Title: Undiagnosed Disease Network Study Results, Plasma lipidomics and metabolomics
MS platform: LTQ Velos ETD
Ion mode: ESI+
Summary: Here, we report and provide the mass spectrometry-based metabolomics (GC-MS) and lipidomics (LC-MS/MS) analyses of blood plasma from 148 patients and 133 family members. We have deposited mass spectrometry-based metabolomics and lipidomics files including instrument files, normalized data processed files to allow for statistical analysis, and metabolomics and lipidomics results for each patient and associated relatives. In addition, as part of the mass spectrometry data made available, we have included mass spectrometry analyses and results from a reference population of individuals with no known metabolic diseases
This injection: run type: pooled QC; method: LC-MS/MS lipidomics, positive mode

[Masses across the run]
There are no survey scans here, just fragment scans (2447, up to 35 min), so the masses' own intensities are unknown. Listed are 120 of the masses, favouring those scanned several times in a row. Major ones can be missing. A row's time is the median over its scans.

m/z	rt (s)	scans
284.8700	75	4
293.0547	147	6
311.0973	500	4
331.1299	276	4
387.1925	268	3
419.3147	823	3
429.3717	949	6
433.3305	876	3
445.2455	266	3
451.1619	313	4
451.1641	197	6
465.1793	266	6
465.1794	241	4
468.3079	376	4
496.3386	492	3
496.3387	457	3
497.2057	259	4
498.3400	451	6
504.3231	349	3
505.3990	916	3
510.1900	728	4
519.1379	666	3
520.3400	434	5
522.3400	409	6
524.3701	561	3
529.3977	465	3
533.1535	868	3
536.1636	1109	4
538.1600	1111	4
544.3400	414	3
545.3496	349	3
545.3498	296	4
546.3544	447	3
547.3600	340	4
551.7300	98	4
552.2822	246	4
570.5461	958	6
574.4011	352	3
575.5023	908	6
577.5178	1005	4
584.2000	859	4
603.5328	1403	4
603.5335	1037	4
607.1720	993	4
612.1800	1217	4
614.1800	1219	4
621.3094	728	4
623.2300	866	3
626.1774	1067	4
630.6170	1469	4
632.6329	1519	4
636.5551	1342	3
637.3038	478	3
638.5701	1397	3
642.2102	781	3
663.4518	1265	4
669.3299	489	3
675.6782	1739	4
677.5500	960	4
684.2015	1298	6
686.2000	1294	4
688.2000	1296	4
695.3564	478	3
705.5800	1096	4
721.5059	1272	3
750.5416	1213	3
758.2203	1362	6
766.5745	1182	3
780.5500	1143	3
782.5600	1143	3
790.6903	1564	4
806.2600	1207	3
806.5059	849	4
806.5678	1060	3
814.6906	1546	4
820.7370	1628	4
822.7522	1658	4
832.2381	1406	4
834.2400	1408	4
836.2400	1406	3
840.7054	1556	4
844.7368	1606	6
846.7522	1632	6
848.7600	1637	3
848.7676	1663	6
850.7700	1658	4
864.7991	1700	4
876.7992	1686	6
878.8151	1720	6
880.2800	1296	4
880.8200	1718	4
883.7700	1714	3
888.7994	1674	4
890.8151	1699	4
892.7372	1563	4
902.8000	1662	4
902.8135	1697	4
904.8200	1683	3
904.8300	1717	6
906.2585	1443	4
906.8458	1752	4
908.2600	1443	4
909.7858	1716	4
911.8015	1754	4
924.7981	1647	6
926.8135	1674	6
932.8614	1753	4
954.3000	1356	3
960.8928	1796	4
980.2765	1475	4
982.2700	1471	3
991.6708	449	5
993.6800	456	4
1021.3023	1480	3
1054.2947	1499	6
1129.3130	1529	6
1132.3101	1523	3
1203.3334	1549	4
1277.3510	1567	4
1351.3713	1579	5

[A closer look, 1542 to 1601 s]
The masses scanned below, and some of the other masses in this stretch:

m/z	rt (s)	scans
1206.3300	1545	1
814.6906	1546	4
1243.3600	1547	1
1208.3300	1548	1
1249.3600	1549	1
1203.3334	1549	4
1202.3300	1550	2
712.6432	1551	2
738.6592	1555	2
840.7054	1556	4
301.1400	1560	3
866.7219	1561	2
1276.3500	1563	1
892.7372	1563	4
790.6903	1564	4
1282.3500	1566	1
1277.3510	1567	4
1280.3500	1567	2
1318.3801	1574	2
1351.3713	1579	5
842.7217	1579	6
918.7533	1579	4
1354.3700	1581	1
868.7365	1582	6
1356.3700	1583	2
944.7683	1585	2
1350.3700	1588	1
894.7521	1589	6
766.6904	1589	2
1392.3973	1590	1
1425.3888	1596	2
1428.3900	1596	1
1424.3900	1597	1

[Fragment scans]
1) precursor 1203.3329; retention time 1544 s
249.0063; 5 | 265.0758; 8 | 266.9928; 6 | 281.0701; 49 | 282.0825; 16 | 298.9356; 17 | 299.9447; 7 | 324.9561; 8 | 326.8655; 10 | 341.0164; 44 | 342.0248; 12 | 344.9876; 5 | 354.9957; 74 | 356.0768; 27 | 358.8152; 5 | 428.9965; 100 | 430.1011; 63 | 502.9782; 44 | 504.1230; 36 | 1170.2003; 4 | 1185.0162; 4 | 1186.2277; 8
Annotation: Reads as siloxane background ion. This scan alone may not settle the call.

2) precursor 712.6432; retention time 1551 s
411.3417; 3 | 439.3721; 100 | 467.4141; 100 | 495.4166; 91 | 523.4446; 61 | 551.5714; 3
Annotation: Ion formula C43H86NO6+; adduct and structure open. Much of the strong signal is not assigned to this ion.

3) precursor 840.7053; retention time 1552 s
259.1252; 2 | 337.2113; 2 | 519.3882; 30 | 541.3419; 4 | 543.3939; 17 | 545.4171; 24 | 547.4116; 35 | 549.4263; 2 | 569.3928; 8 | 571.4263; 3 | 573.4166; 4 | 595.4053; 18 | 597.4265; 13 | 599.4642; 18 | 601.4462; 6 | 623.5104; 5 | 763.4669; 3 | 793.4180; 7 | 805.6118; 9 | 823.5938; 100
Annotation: Ion formula probably C53H94NO6+. Much of the strong signal is not assigned to this ion.

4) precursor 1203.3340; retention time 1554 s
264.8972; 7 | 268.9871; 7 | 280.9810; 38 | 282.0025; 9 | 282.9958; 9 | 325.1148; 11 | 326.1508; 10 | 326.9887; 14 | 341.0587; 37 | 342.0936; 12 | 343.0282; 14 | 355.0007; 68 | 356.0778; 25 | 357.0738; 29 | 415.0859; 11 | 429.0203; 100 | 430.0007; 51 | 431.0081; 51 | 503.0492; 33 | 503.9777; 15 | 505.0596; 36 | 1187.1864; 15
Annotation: Reads as siloxane background ion. This scan alone may not settle the call.

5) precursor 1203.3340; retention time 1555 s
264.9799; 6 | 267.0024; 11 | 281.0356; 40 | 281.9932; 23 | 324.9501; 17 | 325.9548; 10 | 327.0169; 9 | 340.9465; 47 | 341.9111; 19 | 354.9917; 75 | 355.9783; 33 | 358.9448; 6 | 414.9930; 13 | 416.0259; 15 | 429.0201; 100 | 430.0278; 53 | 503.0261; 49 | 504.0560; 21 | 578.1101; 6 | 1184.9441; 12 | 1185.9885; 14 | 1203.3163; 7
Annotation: Reads as siloxane background ion. This scan alone may not settle the call.

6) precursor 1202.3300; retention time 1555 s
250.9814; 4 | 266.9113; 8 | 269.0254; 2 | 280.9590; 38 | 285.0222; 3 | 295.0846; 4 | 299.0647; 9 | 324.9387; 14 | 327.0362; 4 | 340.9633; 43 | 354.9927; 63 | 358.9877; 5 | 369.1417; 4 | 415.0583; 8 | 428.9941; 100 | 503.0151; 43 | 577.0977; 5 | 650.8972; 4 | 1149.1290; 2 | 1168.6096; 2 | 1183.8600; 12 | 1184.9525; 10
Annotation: Reads as siloxane background ion. This scan alone may not settle the call.

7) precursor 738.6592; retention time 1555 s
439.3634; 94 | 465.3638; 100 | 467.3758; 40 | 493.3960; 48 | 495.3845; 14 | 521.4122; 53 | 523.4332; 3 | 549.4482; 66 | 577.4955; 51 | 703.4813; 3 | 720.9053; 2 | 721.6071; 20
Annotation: Ion formula C45H88NO6+; adduct and structure open. This scan alone may not settle the call. Much of the strong signal is not assigned to this ion.

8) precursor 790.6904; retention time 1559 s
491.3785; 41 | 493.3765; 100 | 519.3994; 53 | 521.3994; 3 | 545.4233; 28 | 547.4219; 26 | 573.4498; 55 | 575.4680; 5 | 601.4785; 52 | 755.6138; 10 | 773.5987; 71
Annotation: Ion formula probably C49H92NO6+. Much of the strong signal is not assigned to this ion.

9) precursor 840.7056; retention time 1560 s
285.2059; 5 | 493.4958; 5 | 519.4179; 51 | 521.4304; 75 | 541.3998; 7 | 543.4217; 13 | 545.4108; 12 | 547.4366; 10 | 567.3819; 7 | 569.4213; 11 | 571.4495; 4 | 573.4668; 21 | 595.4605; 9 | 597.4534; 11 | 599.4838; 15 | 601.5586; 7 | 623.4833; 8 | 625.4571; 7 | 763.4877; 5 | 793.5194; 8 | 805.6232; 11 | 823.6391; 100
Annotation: Ion formula probably C53H94NO6+. Much of the strong signal is not assigned to this ion.

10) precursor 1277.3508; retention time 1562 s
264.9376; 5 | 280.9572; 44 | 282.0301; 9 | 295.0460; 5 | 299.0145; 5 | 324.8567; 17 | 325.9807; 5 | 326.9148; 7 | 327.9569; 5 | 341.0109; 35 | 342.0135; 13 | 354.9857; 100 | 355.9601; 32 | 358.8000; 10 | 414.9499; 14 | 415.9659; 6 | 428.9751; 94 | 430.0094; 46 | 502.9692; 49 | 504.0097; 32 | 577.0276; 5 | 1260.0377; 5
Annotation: Reads as siloxane background ion. This scan alone may not settle the call.

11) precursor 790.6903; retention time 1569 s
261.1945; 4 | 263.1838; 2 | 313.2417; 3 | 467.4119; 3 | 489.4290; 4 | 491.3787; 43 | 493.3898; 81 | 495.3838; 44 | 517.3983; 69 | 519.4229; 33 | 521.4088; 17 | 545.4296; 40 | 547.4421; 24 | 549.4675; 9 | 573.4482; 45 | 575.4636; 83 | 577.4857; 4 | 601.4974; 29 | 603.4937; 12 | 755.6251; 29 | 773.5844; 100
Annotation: Ion formula probably C49H92NO6+. Much of the strong signal is not assigned to this ion.

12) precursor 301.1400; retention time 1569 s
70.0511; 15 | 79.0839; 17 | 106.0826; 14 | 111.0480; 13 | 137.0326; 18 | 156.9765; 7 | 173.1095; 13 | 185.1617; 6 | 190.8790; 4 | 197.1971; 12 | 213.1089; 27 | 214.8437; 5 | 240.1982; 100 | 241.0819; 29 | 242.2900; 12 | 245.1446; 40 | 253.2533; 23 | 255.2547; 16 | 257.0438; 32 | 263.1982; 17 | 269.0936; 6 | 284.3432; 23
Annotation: Ion formula probably C16H22NaO4+. This scan alone may not settle the call.

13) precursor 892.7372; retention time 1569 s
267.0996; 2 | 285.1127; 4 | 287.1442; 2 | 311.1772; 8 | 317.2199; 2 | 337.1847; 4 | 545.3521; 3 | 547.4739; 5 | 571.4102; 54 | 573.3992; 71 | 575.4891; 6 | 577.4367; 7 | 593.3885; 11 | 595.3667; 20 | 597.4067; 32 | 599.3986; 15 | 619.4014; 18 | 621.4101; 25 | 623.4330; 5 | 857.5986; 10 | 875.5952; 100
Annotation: Ion formula C57H98NO6+; adduct and structure open. This scan alone may not settle the call. Much of the strong signal is not assigned to this ion.

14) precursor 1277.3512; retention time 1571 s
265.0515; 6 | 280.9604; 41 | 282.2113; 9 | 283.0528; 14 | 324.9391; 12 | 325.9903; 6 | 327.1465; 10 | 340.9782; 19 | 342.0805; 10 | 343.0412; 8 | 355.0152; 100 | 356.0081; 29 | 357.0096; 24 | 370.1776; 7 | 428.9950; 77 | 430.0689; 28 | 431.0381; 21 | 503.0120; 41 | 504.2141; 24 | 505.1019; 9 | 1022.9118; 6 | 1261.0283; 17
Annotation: Reads as siloxane background ion. This scan alone may not settle the call.

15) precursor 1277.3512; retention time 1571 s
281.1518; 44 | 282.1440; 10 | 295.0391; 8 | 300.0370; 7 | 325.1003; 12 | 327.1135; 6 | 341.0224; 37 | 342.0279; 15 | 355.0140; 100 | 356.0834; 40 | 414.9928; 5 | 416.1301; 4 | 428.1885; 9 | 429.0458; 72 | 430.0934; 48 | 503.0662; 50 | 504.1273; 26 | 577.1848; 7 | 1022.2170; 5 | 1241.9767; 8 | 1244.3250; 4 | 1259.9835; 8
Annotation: Reads as siloxane background ion. This scan alone may not settle the call.

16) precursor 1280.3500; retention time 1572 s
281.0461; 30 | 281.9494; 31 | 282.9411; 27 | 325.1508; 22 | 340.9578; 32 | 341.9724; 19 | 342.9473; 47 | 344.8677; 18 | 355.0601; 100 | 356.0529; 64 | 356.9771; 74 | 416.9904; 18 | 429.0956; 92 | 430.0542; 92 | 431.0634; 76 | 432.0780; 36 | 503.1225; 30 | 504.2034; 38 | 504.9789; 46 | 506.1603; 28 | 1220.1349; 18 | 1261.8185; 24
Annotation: Reads as siloxane background ion. This scan alone may not settle the call.

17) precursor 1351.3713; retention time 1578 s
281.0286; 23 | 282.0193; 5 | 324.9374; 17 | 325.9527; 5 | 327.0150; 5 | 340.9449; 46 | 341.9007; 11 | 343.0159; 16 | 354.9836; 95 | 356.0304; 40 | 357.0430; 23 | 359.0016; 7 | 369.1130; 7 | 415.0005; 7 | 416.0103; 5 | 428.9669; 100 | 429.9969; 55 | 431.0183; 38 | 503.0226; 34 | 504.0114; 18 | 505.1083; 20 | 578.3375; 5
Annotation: Reads as siloxane background ion. This scan alone may not settle the call.

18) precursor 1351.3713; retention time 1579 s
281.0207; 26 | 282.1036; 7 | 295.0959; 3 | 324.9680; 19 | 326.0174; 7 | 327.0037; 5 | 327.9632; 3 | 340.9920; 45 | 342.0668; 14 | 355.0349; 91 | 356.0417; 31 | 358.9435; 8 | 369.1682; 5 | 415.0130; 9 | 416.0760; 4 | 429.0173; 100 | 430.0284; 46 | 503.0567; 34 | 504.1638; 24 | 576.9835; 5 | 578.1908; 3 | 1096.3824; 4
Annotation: Reads as siloxane background ion. This scan alone may not settle the call.

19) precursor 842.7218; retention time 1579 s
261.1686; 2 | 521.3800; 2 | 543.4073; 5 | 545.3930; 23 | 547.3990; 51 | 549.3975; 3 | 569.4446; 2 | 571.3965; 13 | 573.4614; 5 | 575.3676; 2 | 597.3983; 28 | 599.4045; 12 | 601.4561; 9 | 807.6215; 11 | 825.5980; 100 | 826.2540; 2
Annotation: Ion formula C53H96NO6+; adduct and structure open. This scan alone may not settle the call. Much of the strong signal is not assigned to this ion.

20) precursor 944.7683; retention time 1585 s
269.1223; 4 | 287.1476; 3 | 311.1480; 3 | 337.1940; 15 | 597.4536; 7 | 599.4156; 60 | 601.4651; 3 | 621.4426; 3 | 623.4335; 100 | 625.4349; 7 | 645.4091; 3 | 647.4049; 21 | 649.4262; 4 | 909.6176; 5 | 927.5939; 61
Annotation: Ion formula probably C61H102NO6+.

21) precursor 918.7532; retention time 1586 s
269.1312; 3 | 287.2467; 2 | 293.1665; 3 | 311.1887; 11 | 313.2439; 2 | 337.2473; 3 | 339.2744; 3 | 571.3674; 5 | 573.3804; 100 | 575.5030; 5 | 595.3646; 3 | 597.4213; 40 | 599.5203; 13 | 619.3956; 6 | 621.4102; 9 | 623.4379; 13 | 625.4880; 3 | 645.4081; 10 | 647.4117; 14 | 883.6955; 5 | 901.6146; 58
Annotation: Ion formula probably C59H100NO6+. Much of the strong signal is not assigned to this ion.

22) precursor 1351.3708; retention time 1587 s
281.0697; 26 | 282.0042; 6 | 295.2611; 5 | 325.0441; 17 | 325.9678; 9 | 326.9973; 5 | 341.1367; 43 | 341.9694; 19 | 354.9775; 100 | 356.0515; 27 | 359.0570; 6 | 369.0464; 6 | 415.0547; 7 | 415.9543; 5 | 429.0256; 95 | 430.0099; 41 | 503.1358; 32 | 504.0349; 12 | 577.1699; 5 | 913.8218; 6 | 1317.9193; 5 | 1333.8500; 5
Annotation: Reads as siloxane background ion. This scan alone may not settle the call.

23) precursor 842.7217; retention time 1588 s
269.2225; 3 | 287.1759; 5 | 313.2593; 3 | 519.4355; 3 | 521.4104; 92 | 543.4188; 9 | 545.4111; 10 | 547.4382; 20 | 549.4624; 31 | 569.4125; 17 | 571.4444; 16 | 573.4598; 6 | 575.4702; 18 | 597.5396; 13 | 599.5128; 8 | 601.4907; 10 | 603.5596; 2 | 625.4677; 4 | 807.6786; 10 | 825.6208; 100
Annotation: Ion formula probably C53H96NO6+. Much of the strong signal is not assigned to this ion.

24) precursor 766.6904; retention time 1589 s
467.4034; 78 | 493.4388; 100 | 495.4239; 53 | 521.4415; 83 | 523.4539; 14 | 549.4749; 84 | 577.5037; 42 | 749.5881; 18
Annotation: Ion formula C47H92NO6+; adduct and structure open.

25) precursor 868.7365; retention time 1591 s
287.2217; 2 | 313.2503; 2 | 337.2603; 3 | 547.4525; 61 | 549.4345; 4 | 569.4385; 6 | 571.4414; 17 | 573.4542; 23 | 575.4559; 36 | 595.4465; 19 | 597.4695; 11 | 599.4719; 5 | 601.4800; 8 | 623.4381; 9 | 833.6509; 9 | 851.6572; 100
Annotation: Ion formula probably C55H98NO6+. Much of the strong signal is not assigned to this ion.

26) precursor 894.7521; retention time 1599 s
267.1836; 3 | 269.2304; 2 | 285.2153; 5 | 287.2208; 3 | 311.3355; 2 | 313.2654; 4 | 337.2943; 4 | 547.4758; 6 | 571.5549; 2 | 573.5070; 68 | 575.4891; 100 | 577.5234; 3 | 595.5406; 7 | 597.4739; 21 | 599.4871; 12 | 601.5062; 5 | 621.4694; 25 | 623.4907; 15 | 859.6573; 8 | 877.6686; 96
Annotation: Ion formula probably C57H100NO6+. Class: Glycerolipids.
Peaks: 623.4907 C40H65NO4+• | 597.4739 C38H63NO4+• | 575.4891 C36H65NO4+• | 573.5070 C34H69O6+

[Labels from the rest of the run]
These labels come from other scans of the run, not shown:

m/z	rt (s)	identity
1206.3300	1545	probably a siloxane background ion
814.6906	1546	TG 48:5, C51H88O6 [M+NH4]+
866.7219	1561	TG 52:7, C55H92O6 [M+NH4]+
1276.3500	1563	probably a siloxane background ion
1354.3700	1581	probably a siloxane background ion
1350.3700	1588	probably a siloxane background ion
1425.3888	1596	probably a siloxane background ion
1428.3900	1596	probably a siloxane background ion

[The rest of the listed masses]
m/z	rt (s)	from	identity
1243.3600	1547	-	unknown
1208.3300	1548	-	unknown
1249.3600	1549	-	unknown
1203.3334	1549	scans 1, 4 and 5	probably a siloxane background ion
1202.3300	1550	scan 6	probably a siloxane background ion
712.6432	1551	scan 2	probably C43H86NO6+ (the spectrum may be mixed)
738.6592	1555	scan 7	probably C45H88NO6+ (the spectrum may be mixed)
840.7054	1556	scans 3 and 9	tentatively C53H94NO6+ (the spectrum may be mixed)
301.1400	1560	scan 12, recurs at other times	tentatively C16H22NaO4+ (perhaps background, or a peak's tail)
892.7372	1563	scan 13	probably C57H98NO6+ (the spectrum may be mixed)
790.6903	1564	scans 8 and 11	tentatively C49H92NO6+ (the spectrum may be mixed)
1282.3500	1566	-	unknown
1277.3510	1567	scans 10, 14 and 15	probably a siloxane background ion
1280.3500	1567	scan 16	probably a siloxane background ion
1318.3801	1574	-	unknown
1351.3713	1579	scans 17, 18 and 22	probably a siloxane background ion
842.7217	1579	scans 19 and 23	probably C53H96NO6+ (the spectrum may be mixed)
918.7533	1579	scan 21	tentatively C59H100NO6+ (the spectrum may be mixed)
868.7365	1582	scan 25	tentatively C55H98NO6+ (the spectrum may be mixed)
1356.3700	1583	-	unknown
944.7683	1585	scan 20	tentatively C61H102NO6+
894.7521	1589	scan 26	tentatively C57H100NO6+
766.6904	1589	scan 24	probably C47H92NO6+
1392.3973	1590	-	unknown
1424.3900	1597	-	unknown